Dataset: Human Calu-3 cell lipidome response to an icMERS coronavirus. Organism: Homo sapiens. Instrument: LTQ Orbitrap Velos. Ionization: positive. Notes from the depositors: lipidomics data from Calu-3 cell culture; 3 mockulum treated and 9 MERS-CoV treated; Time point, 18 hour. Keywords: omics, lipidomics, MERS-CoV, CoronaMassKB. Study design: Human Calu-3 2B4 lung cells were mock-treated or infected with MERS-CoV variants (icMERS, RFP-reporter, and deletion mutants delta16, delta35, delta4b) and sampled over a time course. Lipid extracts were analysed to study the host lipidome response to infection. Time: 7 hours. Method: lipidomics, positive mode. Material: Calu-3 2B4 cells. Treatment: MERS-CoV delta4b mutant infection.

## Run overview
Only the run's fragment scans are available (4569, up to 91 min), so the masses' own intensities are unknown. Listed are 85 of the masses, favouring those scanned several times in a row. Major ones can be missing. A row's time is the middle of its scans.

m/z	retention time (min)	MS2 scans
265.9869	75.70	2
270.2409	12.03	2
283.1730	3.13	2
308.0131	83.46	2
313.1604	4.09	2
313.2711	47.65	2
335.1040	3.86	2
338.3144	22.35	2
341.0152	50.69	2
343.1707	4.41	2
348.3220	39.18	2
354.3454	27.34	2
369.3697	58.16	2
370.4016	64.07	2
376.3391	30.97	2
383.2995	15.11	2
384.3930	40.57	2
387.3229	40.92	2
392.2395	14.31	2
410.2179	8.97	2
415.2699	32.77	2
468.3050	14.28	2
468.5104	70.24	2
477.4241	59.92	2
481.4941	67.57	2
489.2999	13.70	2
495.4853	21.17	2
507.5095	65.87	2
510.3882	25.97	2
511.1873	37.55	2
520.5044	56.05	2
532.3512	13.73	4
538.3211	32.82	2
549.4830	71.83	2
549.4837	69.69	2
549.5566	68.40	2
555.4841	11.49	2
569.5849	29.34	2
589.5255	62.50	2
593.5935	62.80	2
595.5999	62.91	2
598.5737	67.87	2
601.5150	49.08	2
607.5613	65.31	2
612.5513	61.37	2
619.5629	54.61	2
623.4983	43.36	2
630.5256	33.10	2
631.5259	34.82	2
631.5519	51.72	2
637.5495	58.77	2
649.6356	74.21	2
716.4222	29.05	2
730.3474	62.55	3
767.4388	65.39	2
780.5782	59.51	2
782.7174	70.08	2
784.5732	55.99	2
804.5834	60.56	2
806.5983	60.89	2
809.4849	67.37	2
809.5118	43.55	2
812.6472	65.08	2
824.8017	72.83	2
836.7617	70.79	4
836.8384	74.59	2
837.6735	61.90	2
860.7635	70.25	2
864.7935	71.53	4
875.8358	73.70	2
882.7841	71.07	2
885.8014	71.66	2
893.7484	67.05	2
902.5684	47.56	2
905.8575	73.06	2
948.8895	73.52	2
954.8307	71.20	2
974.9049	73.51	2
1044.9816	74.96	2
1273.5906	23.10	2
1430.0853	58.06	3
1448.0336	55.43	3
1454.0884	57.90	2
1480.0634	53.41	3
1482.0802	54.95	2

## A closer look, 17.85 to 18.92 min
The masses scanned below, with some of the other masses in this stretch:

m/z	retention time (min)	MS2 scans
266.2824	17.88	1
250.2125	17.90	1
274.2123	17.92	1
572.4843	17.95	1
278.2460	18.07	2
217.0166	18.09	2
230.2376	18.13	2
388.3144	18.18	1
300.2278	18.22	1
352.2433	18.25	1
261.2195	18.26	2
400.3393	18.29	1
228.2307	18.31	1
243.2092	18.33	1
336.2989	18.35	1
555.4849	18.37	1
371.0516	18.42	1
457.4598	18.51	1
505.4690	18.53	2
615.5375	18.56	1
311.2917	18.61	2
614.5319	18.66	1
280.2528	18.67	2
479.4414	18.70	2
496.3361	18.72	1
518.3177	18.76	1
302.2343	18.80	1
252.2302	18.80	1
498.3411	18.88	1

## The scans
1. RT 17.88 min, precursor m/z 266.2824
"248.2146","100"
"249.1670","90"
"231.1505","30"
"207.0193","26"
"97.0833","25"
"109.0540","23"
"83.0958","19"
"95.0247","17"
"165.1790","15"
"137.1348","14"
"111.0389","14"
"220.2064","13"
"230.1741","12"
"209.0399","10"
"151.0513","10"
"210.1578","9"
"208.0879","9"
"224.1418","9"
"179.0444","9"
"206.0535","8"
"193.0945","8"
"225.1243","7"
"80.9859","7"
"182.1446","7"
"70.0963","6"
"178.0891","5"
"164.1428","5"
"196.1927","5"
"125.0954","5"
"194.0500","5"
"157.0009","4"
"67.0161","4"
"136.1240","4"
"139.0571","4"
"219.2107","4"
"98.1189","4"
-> Best ion formula, uncertain: C18H36N+. Some main peaks are unassigned, so the spectrum may be mixed.

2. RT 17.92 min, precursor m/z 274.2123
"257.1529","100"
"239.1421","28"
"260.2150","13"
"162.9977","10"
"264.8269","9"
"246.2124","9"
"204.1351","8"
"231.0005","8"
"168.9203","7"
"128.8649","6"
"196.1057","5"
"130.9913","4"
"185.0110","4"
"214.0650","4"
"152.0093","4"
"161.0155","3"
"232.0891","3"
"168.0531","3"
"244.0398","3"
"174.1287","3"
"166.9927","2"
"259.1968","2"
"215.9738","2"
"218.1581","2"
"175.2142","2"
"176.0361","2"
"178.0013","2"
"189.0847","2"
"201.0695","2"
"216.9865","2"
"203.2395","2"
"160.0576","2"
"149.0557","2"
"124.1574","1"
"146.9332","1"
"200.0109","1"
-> The ion is C16H29NNaO+. This ion alone may not settle the call. Some main peaks are unassigned, so the spectrum may be mixed.

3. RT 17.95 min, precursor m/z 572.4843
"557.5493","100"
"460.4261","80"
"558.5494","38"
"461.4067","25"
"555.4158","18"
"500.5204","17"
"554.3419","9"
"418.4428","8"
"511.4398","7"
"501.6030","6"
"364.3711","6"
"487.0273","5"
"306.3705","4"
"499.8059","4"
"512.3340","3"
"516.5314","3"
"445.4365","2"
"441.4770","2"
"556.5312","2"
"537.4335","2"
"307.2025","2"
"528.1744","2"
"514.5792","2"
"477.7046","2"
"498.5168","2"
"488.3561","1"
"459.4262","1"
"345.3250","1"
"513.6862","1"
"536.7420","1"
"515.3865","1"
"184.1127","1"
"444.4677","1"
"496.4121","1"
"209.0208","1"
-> Best ion formula, uncertain: C33H66NO6+. A better scan would help confirm this.

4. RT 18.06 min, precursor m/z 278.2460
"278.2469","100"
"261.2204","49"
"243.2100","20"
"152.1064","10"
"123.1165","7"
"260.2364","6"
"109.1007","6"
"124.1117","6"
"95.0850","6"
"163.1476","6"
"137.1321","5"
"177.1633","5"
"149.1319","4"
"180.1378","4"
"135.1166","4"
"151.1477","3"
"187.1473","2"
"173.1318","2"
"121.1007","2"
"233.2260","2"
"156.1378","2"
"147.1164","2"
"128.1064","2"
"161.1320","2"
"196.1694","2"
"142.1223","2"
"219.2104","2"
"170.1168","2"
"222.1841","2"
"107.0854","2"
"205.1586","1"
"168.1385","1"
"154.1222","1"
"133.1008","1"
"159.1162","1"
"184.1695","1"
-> Tentatively the lipid FA 18:3 amide (C18H31NO, [M+H]+). Estimated probability 0.67.
Peak formulas, by exact mass:
- m/z 95.0850 C7H11+
- m/z 109.1007 C8H13+
- m/z 121.1007 C9H13+
- m/z 123.1165 C9H15+
- m/z 124.1117 C8H14N+
- m/z 135.1166 C10H15+
- m/z 137.1321 C10H17+
- m/z 147.1164 C11H15+
- m/z 149.1319 C11H17+
- m/z 151.1477 C11H19+
- m/z 152.1064 C9H14NO+
- m/z 156.1378 C9H18NO+
- m/z 163.1476 C12H19+
- m/z 177.1633 C13H21+
- m/z 180.1378 C11H18NO+ (C7H14 lost)
- m/z 233.2260 C17H29+ (CH3NO lost)
- m/z 243.2100 C18H27+ (H2O + NH3 lost)
- m/z 260.2364 C18H30N+ (H2O lost)
- m/z 261.2204 C18H29O+ (NH3 lost)
- m/z 278.2469 C18H32NO+ precursor

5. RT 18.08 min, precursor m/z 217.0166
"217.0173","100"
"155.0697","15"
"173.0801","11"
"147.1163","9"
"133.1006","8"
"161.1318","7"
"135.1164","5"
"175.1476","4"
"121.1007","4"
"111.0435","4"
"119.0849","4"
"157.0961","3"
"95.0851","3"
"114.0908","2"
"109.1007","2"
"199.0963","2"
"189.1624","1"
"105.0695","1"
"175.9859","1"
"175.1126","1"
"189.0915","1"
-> Fragments with one fitting formula: 111.0435 C6H7O2+.

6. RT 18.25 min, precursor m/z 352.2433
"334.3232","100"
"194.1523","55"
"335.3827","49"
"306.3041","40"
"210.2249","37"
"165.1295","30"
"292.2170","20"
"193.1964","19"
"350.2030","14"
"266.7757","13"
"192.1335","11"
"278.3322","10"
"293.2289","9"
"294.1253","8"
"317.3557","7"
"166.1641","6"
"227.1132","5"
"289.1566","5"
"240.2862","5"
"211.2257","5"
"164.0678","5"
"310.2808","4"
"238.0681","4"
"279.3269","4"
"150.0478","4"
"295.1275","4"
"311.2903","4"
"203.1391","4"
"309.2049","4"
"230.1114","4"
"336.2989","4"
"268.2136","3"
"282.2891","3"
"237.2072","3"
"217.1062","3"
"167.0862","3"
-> Best ion formula, uncertain: C18H35NNaO4+. A better scan would help confirm this. Some main peaks are unassigned, so the spectrum may be mixed.

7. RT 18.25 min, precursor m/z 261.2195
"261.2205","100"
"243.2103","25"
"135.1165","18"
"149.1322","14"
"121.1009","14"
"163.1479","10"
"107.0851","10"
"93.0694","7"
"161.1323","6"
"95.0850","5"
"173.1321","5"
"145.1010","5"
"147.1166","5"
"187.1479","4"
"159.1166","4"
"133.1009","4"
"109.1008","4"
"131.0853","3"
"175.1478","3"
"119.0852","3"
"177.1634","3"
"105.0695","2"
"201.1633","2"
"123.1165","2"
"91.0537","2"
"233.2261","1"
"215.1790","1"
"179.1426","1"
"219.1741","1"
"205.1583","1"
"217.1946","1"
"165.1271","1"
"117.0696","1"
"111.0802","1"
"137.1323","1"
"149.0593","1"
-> Tentatively the lipid FA 18:3 (C18H30O2, [M+H-H2O]+). Estimated probability 0.53.
Peak formulas, by exact mass:
- m/z 91.0537 C7H7+
- m/z 93.0694 C7H9+
- m/z 95.0850 C7H11+
- m/z 105.0695 C8H9+
- m/z 107.0851 C8H11+
- m/z 109.1008 C8H13+
- m/z 119.0852 C9H11+
- m/z 121.1009 C9H13+
- m/z 123.1165 C9H15+
- m/z 131.0853 C10H11+
- m/z 133.1009 C10H13+
- m/z 135.1165 C10H15+
- m/z 145.1010 C11H13+
- m/z 147.1166 C11H15+
- m/z 149.1322 C11H17+
- m/z 159.1166 C12H15+
- m/z 161.1323 C12H17+
- m/z 163.1479 C12H19+ (C6H10O lost)
- m/z 173.1321 C13H17+ (C5H12O lost)
- m/z 175.1478 C13H19+ (C5H10O lost)
- m/z 177.1634 C13H21+ (C5H8O lost)
- m/z 179.1426 C12H19O+ (C6H10 lost)
- m/z 187.1479 C14H19+ (C4H10O lost)
- m/z 201.1633 C15H21+ (C3H8O lost)
- m/z 215.1790 C16H23+ (C2H6O lost)
- m/z 219.1741 C15H23O+ (C3H6 lost)
- m/z 233.2261 C17H29+ (CO lost)
- m/z 243.2103 C18H27+ (H2O lost)
- m/z 261.2205 C18H29O+ precursor

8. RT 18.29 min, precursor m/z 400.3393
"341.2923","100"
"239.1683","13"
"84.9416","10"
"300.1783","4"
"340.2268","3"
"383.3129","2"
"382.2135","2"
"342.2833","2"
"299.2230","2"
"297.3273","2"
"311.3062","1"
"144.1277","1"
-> The ion is C23H46NO4+. A better scan would help confirm this. Estimated probability 0.98.

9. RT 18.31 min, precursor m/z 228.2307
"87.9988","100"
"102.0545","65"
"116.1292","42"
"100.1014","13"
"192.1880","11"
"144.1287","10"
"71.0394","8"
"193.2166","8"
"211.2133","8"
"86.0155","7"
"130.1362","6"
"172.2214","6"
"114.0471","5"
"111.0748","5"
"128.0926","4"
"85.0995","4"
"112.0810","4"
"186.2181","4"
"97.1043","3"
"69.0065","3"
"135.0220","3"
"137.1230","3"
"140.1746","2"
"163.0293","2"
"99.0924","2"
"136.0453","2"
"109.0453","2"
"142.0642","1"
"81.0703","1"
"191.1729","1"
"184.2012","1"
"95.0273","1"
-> Best ion formula, uncertain: C14H30NO+. A better scan would help confirm this. Some main peaks are unassigned, so the spectrum may be mixed.

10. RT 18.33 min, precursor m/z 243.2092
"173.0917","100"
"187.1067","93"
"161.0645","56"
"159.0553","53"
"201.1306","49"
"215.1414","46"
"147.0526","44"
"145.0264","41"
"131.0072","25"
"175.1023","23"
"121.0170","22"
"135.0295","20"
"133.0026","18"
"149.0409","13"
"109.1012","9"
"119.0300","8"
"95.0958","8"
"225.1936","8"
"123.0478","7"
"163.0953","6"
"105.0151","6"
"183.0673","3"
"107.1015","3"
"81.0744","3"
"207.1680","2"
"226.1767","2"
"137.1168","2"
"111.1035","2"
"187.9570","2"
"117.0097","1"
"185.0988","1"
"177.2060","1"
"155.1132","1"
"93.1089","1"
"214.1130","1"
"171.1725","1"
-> Best ion formula, uncertain: C18H27+. This ion alone may not settle the call. Some main peaks are unassigned, so the spectrum may be mixed.

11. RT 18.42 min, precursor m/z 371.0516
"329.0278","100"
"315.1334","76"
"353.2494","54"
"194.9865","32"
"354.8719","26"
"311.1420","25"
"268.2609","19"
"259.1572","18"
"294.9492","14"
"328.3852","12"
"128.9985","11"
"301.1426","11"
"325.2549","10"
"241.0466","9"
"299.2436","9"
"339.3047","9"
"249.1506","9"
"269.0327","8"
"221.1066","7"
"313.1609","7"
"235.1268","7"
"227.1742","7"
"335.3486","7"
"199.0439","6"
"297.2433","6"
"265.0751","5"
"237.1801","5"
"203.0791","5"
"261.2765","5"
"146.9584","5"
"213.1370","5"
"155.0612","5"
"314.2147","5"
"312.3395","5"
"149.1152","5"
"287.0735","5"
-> Likely metal adduct ion. A better scan would help confirm this. Estimated probability 0.76.

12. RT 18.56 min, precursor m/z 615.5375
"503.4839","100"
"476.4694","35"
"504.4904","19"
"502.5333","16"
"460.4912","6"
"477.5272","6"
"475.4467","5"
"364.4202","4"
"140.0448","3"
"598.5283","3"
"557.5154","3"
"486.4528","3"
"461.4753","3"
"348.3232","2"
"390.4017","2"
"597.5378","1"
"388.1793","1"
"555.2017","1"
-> Likely inorganic or metal-containing ion. A better scan would help confirm this. Estimated probability 0.78.

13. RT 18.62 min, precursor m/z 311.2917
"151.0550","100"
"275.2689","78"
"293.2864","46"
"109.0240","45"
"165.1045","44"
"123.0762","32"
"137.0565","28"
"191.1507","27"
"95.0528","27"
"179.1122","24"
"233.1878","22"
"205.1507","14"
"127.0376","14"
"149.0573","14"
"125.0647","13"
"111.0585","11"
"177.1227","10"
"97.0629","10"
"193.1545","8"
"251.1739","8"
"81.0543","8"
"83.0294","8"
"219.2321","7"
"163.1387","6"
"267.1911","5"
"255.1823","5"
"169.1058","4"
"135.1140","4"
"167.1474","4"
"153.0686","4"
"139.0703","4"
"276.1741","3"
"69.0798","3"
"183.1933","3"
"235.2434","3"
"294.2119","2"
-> Best ion formula, uncertain: C20H39O2+. Some main peaks are unassigned, so the spectrum may be mixed.

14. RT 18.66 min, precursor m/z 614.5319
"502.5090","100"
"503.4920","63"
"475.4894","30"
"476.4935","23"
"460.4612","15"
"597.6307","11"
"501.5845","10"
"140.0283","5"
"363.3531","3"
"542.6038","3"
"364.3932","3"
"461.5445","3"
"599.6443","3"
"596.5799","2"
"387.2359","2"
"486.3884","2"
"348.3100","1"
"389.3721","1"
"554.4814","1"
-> Likely inorganic or metal-containing ion. A better scan would help confirm this. Estimated probability 0.78.

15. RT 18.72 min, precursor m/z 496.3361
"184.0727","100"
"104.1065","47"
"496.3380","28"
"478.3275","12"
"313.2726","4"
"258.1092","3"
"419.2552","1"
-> LPC 16:0, C24H50NO7P, [M+H]+; lysophosphatidylcholine by its class-specific fragments.
Peak formulas, by exact mass:
- m/z 104.1065 C5H14NO+
- m/z 184.0727 C5H15NO4P+
- m/z 478.3275 C24H49NO6P+ (H2O lost)
- m/z 496.3380 C24H51NO7P+ precursor

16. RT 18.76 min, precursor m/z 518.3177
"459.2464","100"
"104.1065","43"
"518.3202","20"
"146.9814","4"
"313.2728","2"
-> Appears at about the same time as scan 15, and the two masses fit one molecule, C24H50NO7P, as [M+H]+ there and [M+Na]+ here. Probably LPC 16:0, C24H50NO7P, as [M+Na]+. Estimated probability 0.73.
Peak formulas, by exact mass:
- m/z 104.1065 C5H14NO+
- m/z 146.9814 C2H5NaO4P+
- m/z 459.2464 C21H41NaO7P+ (C3H9N lost)
- m/z 518.3202 C24H50NNaO7P+ precursor

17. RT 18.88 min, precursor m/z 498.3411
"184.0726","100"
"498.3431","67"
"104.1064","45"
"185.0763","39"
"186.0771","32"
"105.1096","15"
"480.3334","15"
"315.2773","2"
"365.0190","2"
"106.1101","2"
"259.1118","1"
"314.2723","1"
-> Best ion formula, uncertain: C24H51NO7P+. What was isolated is the M+2 isotope of that ion. Estimated probability 0.70.

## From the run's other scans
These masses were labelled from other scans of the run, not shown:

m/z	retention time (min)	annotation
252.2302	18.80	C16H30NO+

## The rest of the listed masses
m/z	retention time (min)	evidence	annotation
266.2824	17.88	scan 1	tentatively C18H36N+ (the spectrum may be mixed)
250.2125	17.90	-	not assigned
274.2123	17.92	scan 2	probably C16H29NNaO+ (the spectrum may be mixed)
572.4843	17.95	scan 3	tentatively C33H66NO6+
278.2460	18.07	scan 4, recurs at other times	tentatively FA 18:3 amide, C18H31NO [M+H]+ (perhaps background, or a peak's tail)
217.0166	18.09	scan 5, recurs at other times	not assigned (perhaps background, or a peak's tail)
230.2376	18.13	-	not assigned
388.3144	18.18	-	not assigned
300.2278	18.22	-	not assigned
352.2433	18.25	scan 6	tentatively C18H35NNaO4+ (the spectrum may be mixed)
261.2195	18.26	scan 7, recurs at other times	tentatively FA 18:3, C18H30O2 [M+H-H2O]+ (perhaps background, or a peak's tail)
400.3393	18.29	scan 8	probably C23H46NO4+
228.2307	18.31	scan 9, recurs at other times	tentatively C14H30NO+ (the spectrum may be mixed) (perhaps background, or a peak's tail)
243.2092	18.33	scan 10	tentatively C18H27+ (the spectrum may be mixed)
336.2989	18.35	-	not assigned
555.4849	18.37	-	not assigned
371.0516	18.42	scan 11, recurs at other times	probably a metal adduct ion (perhaps background, or a peak's tail)
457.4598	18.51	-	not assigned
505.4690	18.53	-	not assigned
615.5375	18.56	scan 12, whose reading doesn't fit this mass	not assigned
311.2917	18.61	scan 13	tentatively C20H39O2+ (the spectrum may be mixed)
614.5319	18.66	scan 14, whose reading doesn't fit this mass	not assigned
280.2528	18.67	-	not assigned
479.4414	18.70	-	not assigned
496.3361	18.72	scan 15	LPC 16:0, C24H50NO7P [M+H]+
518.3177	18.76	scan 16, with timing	probably [M+Na]+ of the molecule that gives 496.3361 (LPC 16:0)
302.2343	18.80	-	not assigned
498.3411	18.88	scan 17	perhaps an isotope peak of C24H51NO7P+

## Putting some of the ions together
- At 18.72 min, 2 masses probably come from one molecule, LPC 16:0 (C24H50NO7P): 496.3361 [M+H]+ and 518.3177 [M+Na]+.